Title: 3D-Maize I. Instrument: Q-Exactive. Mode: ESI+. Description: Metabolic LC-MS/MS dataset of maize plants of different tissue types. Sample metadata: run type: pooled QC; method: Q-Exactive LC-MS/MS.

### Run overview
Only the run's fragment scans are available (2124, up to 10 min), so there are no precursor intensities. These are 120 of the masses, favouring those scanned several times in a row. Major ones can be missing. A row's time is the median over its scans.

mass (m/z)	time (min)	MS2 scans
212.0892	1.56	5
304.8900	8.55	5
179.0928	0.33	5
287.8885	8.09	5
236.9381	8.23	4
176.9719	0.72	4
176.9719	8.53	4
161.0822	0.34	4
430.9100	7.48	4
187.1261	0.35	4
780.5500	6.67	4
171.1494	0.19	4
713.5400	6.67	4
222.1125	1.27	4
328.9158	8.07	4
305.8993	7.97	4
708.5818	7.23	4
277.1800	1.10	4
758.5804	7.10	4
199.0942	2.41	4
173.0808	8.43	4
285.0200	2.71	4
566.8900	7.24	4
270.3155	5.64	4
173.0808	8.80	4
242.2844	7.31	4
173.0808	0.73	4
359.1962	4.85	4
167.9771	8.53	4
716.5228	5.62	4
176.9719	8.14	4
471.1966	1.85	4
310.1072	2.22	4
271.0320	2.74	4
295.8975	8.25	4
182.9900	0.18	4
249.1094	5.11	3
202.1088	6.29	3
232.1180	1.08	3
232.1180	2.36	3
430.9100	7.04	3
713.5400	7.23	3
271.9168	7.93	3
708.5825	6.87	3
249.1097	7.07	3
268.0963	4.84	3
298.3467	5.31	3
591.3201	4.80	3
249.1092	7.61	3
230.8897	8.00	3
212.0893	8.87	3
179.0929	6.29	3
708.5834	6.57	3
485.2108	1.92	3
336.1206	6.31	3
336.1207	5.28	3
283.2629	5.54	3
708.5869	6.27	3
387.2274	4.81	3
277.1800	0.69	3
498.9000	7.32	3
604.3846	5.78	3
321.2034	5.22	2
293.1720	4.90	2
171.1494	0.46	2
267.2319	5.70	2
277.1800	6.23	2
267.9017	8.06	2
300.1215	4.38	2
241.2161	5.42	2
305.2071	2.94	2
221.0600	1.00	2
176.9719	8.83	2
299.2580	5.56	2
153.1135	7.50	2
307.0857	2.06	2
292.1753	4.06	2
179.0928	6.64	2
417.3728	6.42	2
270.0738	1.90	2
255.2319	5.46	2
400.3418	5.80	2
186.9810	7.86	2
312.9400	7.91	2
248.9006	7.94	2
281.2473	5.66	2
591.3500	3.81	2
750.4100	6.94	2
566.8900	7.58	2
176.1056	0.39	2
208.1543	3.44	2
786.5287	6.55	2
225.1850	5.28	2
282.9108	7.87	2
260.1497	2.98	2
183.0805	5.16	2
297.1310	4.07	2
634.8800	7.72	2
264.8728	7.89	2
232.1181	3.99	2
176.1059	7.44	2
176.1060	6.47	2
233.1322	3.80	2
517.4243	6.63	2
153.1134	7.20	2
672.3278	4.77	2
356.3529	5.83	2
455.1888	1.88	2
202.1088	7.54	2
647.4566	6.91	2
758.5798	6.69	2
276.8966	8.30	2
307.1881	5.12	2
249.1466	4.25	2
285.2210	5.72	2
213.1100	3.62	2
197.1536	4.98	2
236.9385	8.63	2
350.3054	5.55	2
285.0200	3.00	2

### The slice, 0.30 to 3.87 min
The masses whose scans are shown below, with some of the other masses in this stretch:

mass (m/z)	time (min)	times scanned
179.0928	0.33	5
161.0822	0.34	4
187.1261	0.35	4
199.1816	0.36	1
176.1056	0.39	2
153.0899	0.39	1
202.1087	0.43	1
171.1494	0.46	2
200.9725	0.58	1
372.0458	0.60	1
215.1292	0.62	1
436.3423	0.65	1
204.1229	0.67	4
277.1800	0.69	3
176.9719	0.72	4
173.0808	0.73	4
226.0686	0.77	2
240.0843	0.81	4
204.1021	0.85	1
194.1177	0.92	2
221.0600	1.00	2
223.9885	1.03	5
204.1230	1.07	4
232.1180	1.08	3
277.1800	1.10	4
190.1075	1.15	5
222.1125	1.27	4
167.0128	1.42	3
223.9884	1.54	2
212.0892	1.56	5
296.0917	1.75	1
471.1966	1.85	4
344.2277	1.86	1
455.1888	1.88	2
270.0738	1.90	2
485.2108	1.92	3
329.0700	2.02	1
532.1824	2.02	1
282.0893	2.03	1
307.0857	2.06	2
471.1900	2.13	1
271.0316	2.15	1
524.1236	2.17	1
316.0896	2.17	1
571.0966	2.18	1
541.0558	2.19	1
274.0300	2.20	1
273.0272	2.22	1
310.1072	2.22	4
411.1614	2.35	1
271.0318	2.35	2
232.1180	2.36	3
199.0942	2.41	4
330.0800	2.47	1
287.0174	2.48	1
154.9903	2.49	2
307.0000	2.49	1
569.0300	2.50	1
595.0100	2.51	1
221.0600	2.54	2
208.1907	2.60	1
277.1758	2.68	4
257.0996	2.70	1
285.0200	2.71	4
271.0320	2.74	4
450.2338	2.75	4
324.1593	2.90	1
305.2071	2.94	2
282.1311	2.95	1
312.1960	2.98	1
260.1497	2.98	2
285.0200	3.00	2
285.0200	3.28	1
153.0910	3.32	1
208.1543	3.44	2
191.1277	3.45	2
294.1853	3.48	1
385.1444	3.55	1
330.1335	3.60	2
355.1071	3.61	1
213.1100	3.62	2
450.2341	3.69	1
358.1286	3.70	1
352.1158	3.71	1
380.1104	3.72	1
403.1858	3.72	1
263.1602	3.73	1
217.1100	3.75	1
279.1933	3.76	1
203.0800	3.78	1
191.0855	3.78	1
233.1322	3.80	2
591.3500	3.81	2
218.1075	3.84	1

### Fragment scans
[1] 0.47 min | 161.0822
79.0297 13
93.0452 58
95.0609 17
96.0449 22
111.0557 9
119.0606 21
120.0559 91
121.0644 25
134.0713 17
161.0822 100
Ion formula C8H9N4+; adduct and structure open.
Annotated peaks: m/z 161.0822 precursor; m/z 134.0713 C7H8N3+ (HCN lost); m/z 121.0644 C6H7N3+•; m/z 120.0559 C6H6N3+ (C2H3N lost); m/z 119.0606 C7H7N2+ (CH2N2 lost); m/z 95.0609 C5H7N2+ (C3H2N2 lost); m/z 93.0452 C5H5N2+ (C3H4N2 lost); m/z 79.0297 C4H3N2+ (C4H6N2 lost)

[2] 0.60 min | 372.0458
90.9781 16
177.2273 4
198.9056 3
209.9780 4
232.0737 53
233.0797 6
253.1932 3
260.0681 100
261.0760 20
Tentative formulas, best first: C12H16NNaO9P+, score 0.87. If right, neutral C12H16NO9P, [M+Na]+. Under C12H16NNaO9P+: assigned ions: 260.0681 C10H15NO5P+, 232.0737 C9H15NO4P+. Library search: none.

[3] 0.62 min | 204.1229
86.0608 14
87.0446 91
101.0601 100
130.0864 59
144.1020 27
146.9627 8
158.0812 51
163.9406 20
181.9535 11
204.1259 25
Ion formula C9H18NO4+; adduct and structure open. Likely class: Carboxylic acids and derivatives.
Annotated peaks: m/z 204.1259 precursor; m/z 158.0812 C7H12NO3+ (C2H6O lost); m/z 144.1020 C7H14NO2+ (C2H4O2 lost); m/z 130.0864 C6H12NO2+ (C3H6O2 lost); m/z 101.0601 C5H9O2+ (C4H9NO2 lost); m/z 87.0446 C4H7O2+ (C5H11NO2 lost); m/z 86.0608 C4H8NO+ (C5H10O3 lost)

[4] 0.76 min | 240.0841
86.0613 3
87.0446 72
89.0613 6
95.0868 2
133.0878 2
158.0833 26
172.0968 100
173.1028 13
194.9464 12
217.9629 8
Likely formula C9H15NO5 ([M+Na]+, ion C9H15NNaO5+). Likely class: Carboxylic acids and derivatives. This ion alone may not settle the call.
Annotated peaks: m/z 172.0968 C8H14NO3+ (CHNaO2 lost); m/z 87.0446 C4H7O2+ (C5H8NNaO3 lost)

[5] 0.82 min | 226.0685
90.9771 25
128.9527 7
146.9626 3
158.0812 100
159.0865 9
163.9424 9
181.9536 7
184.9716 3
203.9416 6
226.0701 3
Ion formula C8H13NNaO5+; adduct and structure open. This ion alone may not settle the call.
Annotated peaks: m/z 226.0701 precursor; m/z 158.0812 C7H12NO3+ (CHNaO2 lost)

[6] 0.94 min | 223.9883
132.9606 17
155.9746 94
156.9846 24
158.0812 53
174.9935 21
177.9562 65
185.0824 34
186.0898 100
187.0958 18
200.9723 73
Likely inorganic or metal-containing ion.

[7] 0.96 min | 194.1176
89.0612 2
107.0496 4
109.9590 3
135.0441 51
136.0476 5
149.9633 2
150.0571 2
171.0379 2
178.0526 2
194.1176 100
Ion formula C11H16NO2+; adduct and structure open.
Annotated peaks: m/z 194.1176 precursor; m/z 135.0441 C8H7O2+ (C3H9N lost); m/z 107.0496 C7H7O+ (C4H9NO lost)

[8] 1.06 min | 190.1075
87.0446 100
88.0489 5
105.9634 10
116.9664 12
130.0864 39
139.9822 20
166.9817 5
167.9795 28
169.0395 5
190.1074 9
Ion formula C8H16NO4+; adduct and structure open. Likely class: Carboxylic acids and derivatives.
Annotated peaks: m/z 190.1074 precursor; m/z 130.0864 C6H12NO2+ (C2H4O2 lost); m/z 87.0446 C4H7O2+ (C4H9NO2 lost)

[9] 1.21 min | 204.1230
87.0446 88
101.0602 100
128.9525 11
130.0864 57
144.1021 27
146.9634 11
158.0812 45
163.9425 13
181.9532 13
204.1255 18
Ion formula C9H18NO4+; adduct and structure open. Likely class: Carboxylic acids and derivatives.
Annotated peaks: m/z 204.1255 precursor; m/z 158.0812 C7H12NO3+ (C2H6O lost); m/z 144.1021 C7H14NO2+ (C2H4O2 lost); m/z 130.0864 C6H12NO2+ (C3H6O2 lost); m/z 101.0602 C5H9O2+ (C4H9NO2 lost); m/z 87.0446 C4H7O2+ (C5H11NO2 lost)

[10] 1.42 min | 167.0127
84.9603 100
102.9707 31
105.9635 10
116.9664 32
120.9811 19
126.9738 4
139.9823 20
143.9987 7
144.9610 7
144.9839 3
Likely inorganic or metal-containing ion.

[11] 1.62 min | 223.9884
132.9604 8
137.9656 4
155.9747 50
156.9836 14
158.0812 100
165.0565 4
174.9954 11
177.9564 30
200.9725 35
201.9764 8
Likely inorganic or metal-containing ion.

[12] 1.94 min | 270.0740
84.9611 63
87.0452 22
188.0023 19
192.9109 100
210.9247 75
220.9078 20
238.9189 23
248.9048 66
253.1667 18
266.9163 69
Tentative composition C10H17KNO5+. This ion alone may not settle the call. Some main peaks are unassigned, so the spectrum may be mixed.

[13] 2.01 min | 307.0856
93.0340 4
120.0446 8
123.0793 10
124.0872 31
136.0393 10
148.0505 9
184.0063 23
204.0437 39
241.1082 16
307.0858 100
[M+H]+ of C13H14N4O3S, probably Cc1cc(C)nc(NS(=O)(=O)c2ccc(NC=O)cc2)n1. Likely class: Benzene and substituted derivatives.
Ranked candidates for C13H14N4O3S [M+H]+: Cc1cc(C)nc(NS(=O)(=O)c2ccc(NC=O)cc2)n1, p=0.73; not listed, p=0.27
Annotated peaks: m/z 307.0858 precursor; m/z 241.1082 C13H13N4O+ (H2O2S lost); m/z 184.0063 C7H6NO3S+ (C6H9N3 lost); m/z 148.0505 C7H6N3O+ (C6H9NO2S lost); m/z 136.0393 C7H6NO2+ (C6H9N3OS lost); m/z 124.0872 C6H10N3+ (C7H5NO3S lost); m/z 123.0793 C6H9N3+•; m/z 120.0446 C7H6NO+ (C6H9N3O2S lost); m/z 93.0340 C6H5O+

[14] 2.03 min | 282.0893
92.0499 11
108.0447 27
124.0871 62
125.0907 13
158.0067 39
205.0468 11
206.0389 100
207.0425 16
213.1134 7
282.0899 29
By mass alone: 124.0871 C6H10N3+, 108.0447 C6H6NO+, 92.0499 C6H6N+. No confident formula. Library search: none.

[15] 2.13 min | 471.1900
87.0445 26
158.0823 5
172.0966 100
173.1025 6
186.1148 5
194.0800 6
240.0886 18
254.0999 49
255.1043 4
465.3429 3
By mass alone: 158.0823 C7H12NO3+, 87.0445 C4H7O2+. No confident formula. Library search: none.

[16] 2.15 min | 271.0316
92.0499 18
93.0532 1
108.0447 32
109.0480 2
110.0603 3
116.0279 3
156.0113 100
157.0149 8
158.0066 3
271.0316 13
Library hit: sulfamethizole; C9H10N4O2S2; [M+H]+; Cc1nnc(NS(=O)(=O)c2ccc(N)cc2)s1. Belongs to Benzenoids > Benzene and substituted derivatives.
Annotated peaks: m/z 271.0316 precursor; m/z 156.0113 C6H6NO2S+ (C3H5N3S lost); m/z 116.0279 C3H6N3S+ (C6H5NO2S lost); m/z 108.0447 C6H6NO+ (C3H5N3OS2 lost); m/z 92.0499 C6H6N+ (C3H5N3O2S2 lost)

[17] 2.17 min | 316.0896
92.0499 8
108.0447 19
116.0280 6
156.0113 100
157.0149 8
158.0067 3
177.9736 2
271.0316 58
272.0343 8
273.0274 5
Precursor loses C2H7N to 271.0316. By mass alone: 108.0447 C6H6NO+, 92.0499 C6H6N+. No confident formula. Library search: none.

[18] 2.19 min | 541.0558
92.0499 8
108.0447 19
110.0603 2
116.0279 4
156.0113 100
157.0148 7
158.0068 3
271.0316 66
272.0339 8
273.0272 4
Appears at about the same time as scan 16, and together they fit one molecule, C9H10N4O2S2, as [M+H]+ there and [2M+H]+ here. Going by this scan only: The ion at 271.0316 would be the monomer if this is a proton-bound dimer. By mass alone: 108.0447 C6H6NO+, 92.0499 C6H6N+. No confident formula. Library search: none.

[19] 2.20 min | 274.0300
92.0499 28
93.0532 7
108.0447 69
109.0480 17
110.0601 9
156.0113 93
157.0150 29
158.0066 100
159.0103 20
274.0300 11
By mass alone: 108.0447 C6H6NO+, 92.0499 C6H6N+. Tentative formulas, best first: C11H13ClNO3S+, score 0.11. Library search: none.

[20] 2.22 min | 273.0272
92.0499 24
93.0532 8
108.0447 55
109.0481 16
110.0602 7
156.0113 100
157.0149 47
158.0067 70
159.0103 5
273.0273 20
By mass alone: 108.0447 C6H6NO+, 92.0499 C6H6N+. No confident formula. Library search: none.

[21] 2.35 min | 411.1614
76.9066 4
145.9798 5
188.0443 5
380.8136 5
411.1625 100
Tentative composition C18H28NaO9+. This scan alone may not settle the call.

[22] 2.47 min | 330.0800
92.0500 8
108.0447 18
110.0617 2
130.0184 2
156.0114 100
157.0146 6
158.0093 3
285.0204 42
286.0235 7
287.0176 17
By mass alone: 108.0447 C6H6NO+, 92.0500 C6H6N+. No confident formula. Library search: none.

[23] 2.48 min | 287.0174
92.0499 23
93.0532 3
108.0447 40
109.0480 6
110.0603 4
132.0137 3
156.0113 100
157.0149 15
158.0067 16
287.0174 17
By mass alone: 108.0447 C6H6NO+. No confident formula. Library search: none.

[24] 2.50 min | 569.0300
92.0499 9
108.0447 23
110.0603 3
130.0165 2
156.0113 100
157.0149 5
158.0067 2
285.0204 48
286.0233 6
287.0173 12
By mass alone: 108.0447 C6H6NO+, 92.0499 C6H6N+. No confident formula. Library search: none.

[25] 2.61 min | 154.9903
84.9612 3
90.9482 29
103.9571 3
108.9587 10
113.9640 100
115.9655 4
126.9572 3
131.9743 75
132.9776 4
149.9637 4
Likely inorganic or metal-containing ion.

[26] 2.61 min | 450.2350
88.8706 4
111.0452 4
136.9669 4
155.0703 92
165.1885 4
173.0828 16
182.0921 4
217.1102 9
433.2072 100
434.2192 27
[M+NH4]+ of C20H32O10; a weak lead is 1,4,7,14,17,20-hexaoxacyclohexacosane-8,13,21,26-tetrone, O=C1CCCCC(=O)OCCOCCOC(=O)CCCCC(=O)OCCOCCO1 or something close to it. Likely class: Carboxylic acids and derivatives.
Ranked candidates for C20H32O10 [M+NH4]+: 1,4,7,14,17,20-hexaoxacyclohexacosane-8,13,21,26-tetrone, O=C1CCCCC(=O)OCCOCCOC(=O)CCCCC(=O)OCCOCCO1, p=0.42; not listed, p=0.58
Annotated peaks: m/z 433.2072 C20H33O10+ (NH3 lost); m/z 155.0703 C8H11O3+; m/z 111.0452 C6H7O2+

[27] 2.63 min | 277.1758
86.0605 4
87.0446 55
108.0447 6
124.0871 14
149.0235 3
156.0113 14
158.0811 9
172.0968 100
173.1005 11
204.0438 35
Tentative composition C12H25N2O5+. This scan alone may not settle the call.
Annotated peaks: m/z 172.0968 C8H14NO3+ (C4H11NO2 lost); m/z 158.0811 C7H12NO3+ (C5H13NO2 lost); m/z 108.0447 C6H6NO+; m/z 87.0446 C4H7O2+ (C8H18N2O3 lost)

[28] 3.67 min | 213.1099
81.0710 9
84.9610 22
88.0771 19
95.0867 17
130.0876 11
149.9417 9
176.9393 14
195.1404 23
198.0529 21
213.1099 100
Tentative composition C9H18NaO4+. This ion alone may not settle the call.

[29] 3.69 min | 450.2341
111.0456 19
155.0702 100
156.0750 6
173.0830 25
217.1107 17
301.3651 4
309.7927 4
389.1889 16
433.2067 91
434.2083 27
[M+NH4]+ of C20H32O10; best candidate, uncertain: 1,4,7,14,17,20-hexaoxacyclohexacosane-8,13,21,26-tetrone, O=C1CCCCC(=O)OCCOCCOC(=O)CCCCC(=O)OCCOCCO1. Likely class: Carboxylic acids and derivatives. This scan alone may not settle the call.
Ranked candidates for C20H32O10 [M+NH4]+: 1,4,7,14,17,20-hexaoxacyclohexacosane-8,13,21,26-tetrone, O=C1CCCCC(=O)OCCOCCOC(=O)CCCCC(=O)OCCOCCO1, p=0.68; not listed, p=0.32
Annotated peaks: m/z 433.2067 C20H33O10+ (NH3 lost); m/z 217.1107 C13H15NO2+•; m/z 155.0702 C8H11O3+

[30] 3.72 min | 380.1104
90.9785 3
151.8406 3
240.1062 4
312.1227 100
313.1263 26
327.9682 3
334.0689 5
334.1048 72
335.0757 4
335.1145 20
Likely formula C19H19NO6 ([M+Na]+, ion C19H19NNaO6+). This ion alone may not settle the call.
Annotated peaks: m/z 335.1145 C18H18NNaO4+•; m/z 334.1048 C18H17NNaO4+ (CH2O2 lost); m/z 334.0689 C17H13NNaO5+ (C2H6O lost)

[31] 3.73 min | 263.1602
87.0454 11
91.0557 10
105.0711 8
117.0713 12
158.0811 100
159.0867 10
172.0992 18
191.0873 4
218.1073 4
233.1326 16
Tentative composition C11H23N2O5+. This scan alone may not settle the call.
Annotated peaks: m/z 172.0992 C11H12N2+•; m/z 158.0811 C7H12NO3+ (C4H11NO2 lost); m/z 117.0713 C9H9+; m/z 105.0711 C8H9+

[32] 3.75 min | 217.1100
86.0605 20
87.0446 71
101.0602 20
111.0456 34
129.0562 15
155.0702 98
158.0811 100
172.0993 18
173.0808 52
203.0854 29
By mass alone: 86.0605 C4H8NO+. No confident formula. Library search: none.

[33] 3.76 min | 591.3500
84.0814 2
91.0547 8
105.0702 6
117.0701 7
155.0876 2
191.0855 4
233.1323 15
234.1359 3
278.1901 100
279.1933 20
By mass alone: 117.0701 C9H9+, 105.0702 C8H9+, 91.0547 C7H7+. Tentative formulas, best first: C29H55N2O6S2+, score 0.44. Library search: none.

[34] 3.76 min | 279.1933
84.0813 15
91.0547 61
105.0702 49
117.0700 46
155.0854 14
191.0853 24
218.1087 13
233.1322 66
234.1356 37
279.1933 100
Tentative composition C20H24N+. What was isolated is the M+1 isotope of that ion.

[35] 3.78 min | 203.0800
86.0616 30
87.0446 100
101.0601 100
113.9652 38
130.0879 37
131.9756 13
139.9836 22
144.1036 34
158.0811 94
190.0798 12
By mass alone: 101.0601 C5H9O2+, 87.0446 C4H7O2+. No confident formula. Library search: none.

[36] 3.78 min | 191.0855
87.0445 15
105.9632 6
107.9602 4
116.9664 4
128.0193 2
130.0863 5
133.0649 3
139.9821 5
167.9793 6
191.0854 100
Tentative composition C15H11+. Possibly formed in the source.

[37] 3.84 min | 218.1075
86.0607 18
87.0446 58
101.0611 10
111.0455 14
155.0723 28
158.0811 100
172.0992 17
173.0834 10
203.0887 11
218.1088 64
By mass alone: 86.0607 C4H8NO+. No confident formula. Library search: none.

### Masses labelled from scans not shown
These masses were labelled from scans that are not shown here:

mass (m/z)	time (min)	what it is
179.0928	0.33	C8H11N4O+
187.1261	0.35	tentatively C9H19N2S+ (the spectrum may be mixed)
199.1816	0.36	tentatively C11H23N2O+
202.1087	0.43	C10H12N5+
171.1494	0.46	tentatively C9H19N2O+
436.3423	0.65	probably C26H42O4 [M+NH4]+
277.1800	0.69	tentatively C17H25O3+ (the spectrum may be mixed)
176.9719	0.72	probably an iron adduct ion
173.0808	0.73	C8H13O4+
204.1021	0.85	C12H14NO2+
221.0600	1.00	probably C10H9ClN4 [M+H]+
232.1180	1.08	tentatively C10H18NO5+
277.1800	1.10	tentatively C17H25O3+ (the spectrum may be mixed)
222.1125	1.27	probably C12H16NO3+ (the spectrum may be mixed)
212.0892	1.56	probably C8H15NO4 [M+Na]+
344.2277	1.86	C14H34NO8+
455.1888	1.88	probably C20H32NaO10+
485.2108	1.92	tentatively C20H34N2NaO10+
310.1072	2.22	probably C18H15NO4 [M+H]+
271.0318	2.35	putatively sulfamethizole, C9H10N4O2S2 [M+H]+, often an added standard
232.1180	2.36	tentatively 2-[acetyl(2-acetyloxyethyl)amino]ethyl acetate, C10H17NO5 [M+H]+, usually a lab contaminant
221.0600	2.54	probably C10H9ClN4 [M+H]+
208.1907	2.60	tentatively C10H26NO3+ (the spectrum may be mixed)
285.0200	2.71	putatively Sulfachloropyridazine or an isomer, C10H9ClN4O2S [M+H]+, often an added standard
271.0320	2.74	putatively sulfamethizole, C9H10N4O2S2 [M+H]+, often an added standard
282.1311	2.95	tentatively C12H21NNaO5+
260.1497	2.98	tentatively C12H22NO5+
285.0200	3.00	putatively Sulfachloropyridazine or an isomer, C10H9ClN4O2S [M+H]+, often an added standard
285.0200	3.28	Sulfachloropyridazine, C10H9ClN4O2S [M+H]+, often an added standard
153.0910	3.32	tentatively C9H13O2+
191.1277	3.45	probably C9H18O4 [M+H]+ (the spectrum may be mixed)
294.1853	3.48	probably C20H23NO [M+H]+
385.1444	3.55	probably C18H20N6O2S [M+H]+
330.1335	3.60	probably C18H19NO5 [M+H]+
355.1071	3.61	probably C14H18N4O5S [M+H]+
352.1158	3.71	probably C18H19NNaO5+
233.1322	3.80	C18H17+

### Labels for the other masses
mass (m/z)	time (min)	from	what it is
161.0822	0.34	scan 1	C8H9N4+
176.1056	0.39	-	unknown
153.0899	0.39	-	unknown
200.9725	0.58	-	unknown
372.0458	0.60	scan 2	unknown
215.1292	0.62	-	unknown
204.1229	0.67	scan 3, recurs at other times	C9H18NO4+ (perhaps background, or a peak's tail)
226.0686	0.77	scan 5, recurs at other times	probably C8H13NNaO5+ (perhaps background, or a peak's tail)
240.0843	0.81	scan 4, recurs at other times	probably C9H15NO5 [M+Na]+ (perhaps background, or a peak's tail)
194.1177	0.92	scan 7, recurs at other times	C11H16NO2+ (perhaps background, or a peak's tail)
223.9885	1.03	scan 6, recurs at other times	probably an inorganic or metal-containing ion (perhaps background, or a peak's tail)
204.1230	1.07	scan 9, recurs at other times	C9H18NO4+ (perhaps background, or a peak's tail)
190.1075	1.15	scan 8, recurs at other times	C8H16NO4+ (perhaps background, or a peak's tail)
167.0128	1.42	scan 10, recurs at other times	probably an inorganic or metal-containing ion (perhaps background, or a peak's tail)
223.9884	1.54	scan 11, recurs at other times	probably an inorganic or metal-containing ion (perhaps background, or a peak's tail)
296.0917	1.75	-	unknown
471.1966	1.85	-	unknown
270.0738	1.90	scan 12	tentatively C10H17KNO5+ (the spectrum may be mixed)
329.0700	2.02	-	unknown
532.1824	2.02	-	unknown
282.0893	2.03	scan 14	unknown
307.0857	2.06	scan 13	likely Cc1cc(C)nc(NS(=O)(=O)c2ccc(NC=O)cc2)n1, C13H14N4O3S [M+H]+
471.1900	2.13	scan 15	unknown
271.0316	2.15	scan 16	putatively sulfamethizole, C9H10N4O2S2 [M+H]+, often an added standard
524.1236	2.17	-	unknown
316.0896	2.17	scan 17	unknown
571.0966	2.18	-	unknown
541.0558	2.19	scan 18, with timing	probably [2M+H]+ of the molecule that gives 271.0316 (putatively sulfamethizole), often an added standard
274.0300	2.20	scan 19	unknown
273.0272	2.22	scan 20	unknown
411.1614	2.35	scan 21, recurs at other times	tentatively C18H28NaO9+ (perhaps background, or a peak's tail)
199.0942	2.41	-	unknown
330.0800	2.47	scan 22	unknown
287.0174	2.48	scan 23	unknown
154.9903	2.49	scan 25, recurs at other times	probably an inorganic or metal-containing ion (perhaps background, or a peak's tail)
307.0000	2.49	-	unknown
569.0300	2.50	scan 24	unknown
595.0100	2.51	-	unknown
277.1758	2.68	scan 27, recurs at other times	tentatively C12H25N2O5+ (perhaps background, or a peak's tail)
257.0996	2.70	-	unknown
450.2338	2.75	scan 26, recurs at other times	tentatively 1,4,7,14,17,20-hexaoxacyclohexacosane-8,13,21,26-tetrone or an isomer, C20H32O10 [M+NH4]+, usually a lab contaminant (perhaps background, or a peak's tail)
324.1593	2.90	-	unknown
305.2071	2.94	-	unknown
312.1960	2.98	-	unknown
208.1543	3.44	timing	probably [M+NH4]+ of the molecule that gives 191.1277 (C9H18O4)
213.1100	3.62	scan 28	tentatively C9H18NaO4+
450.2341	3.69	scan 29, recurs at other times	tentatively 1,4,7,14,17,20-hexaoxacyclohexacosane-8,13,21,26-tetrone, C20H32O10 [M+NH4]+, usually a lab contaminant (perhaps background, or a peak's tail)
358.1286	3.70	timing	probably [M+H]+ of the molecule that gives 380.1104 (C19H19NO6)
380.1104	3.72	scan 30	probably C19H19NO6 [M+Na]+
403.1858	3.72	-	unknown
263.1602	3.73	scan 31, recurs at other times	tentatively C11H23N2O5+ (perhaps background, or a peak's tail)
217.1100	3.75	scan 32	unknown
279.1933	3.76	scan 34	perhaps an isotope peak of C20H24N+
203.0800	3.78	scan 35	unknown
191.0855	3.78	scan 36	tentatively C15H11+
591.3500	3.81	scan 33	unknown
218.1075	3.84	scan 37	unknown

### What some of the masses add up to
- At 2.15 min, 2 masses probably come from one molecule, putatively sulfamethizole (C9H10N4O2S2), often an added standard: 271.0316 [M+H]+ and 541.0558 [2M+H]+.
- At 3.45 min, 2 masses probably come from one molecule, C9H18O4: 191.1277 [M+H]+ and 208.1543 [M+NH4]+.
- At 3.72 min, 2 masses probably come from one molecule, C19H19NO6: 380.1104 [M+Na]+ and 358.1286 [M+H]+.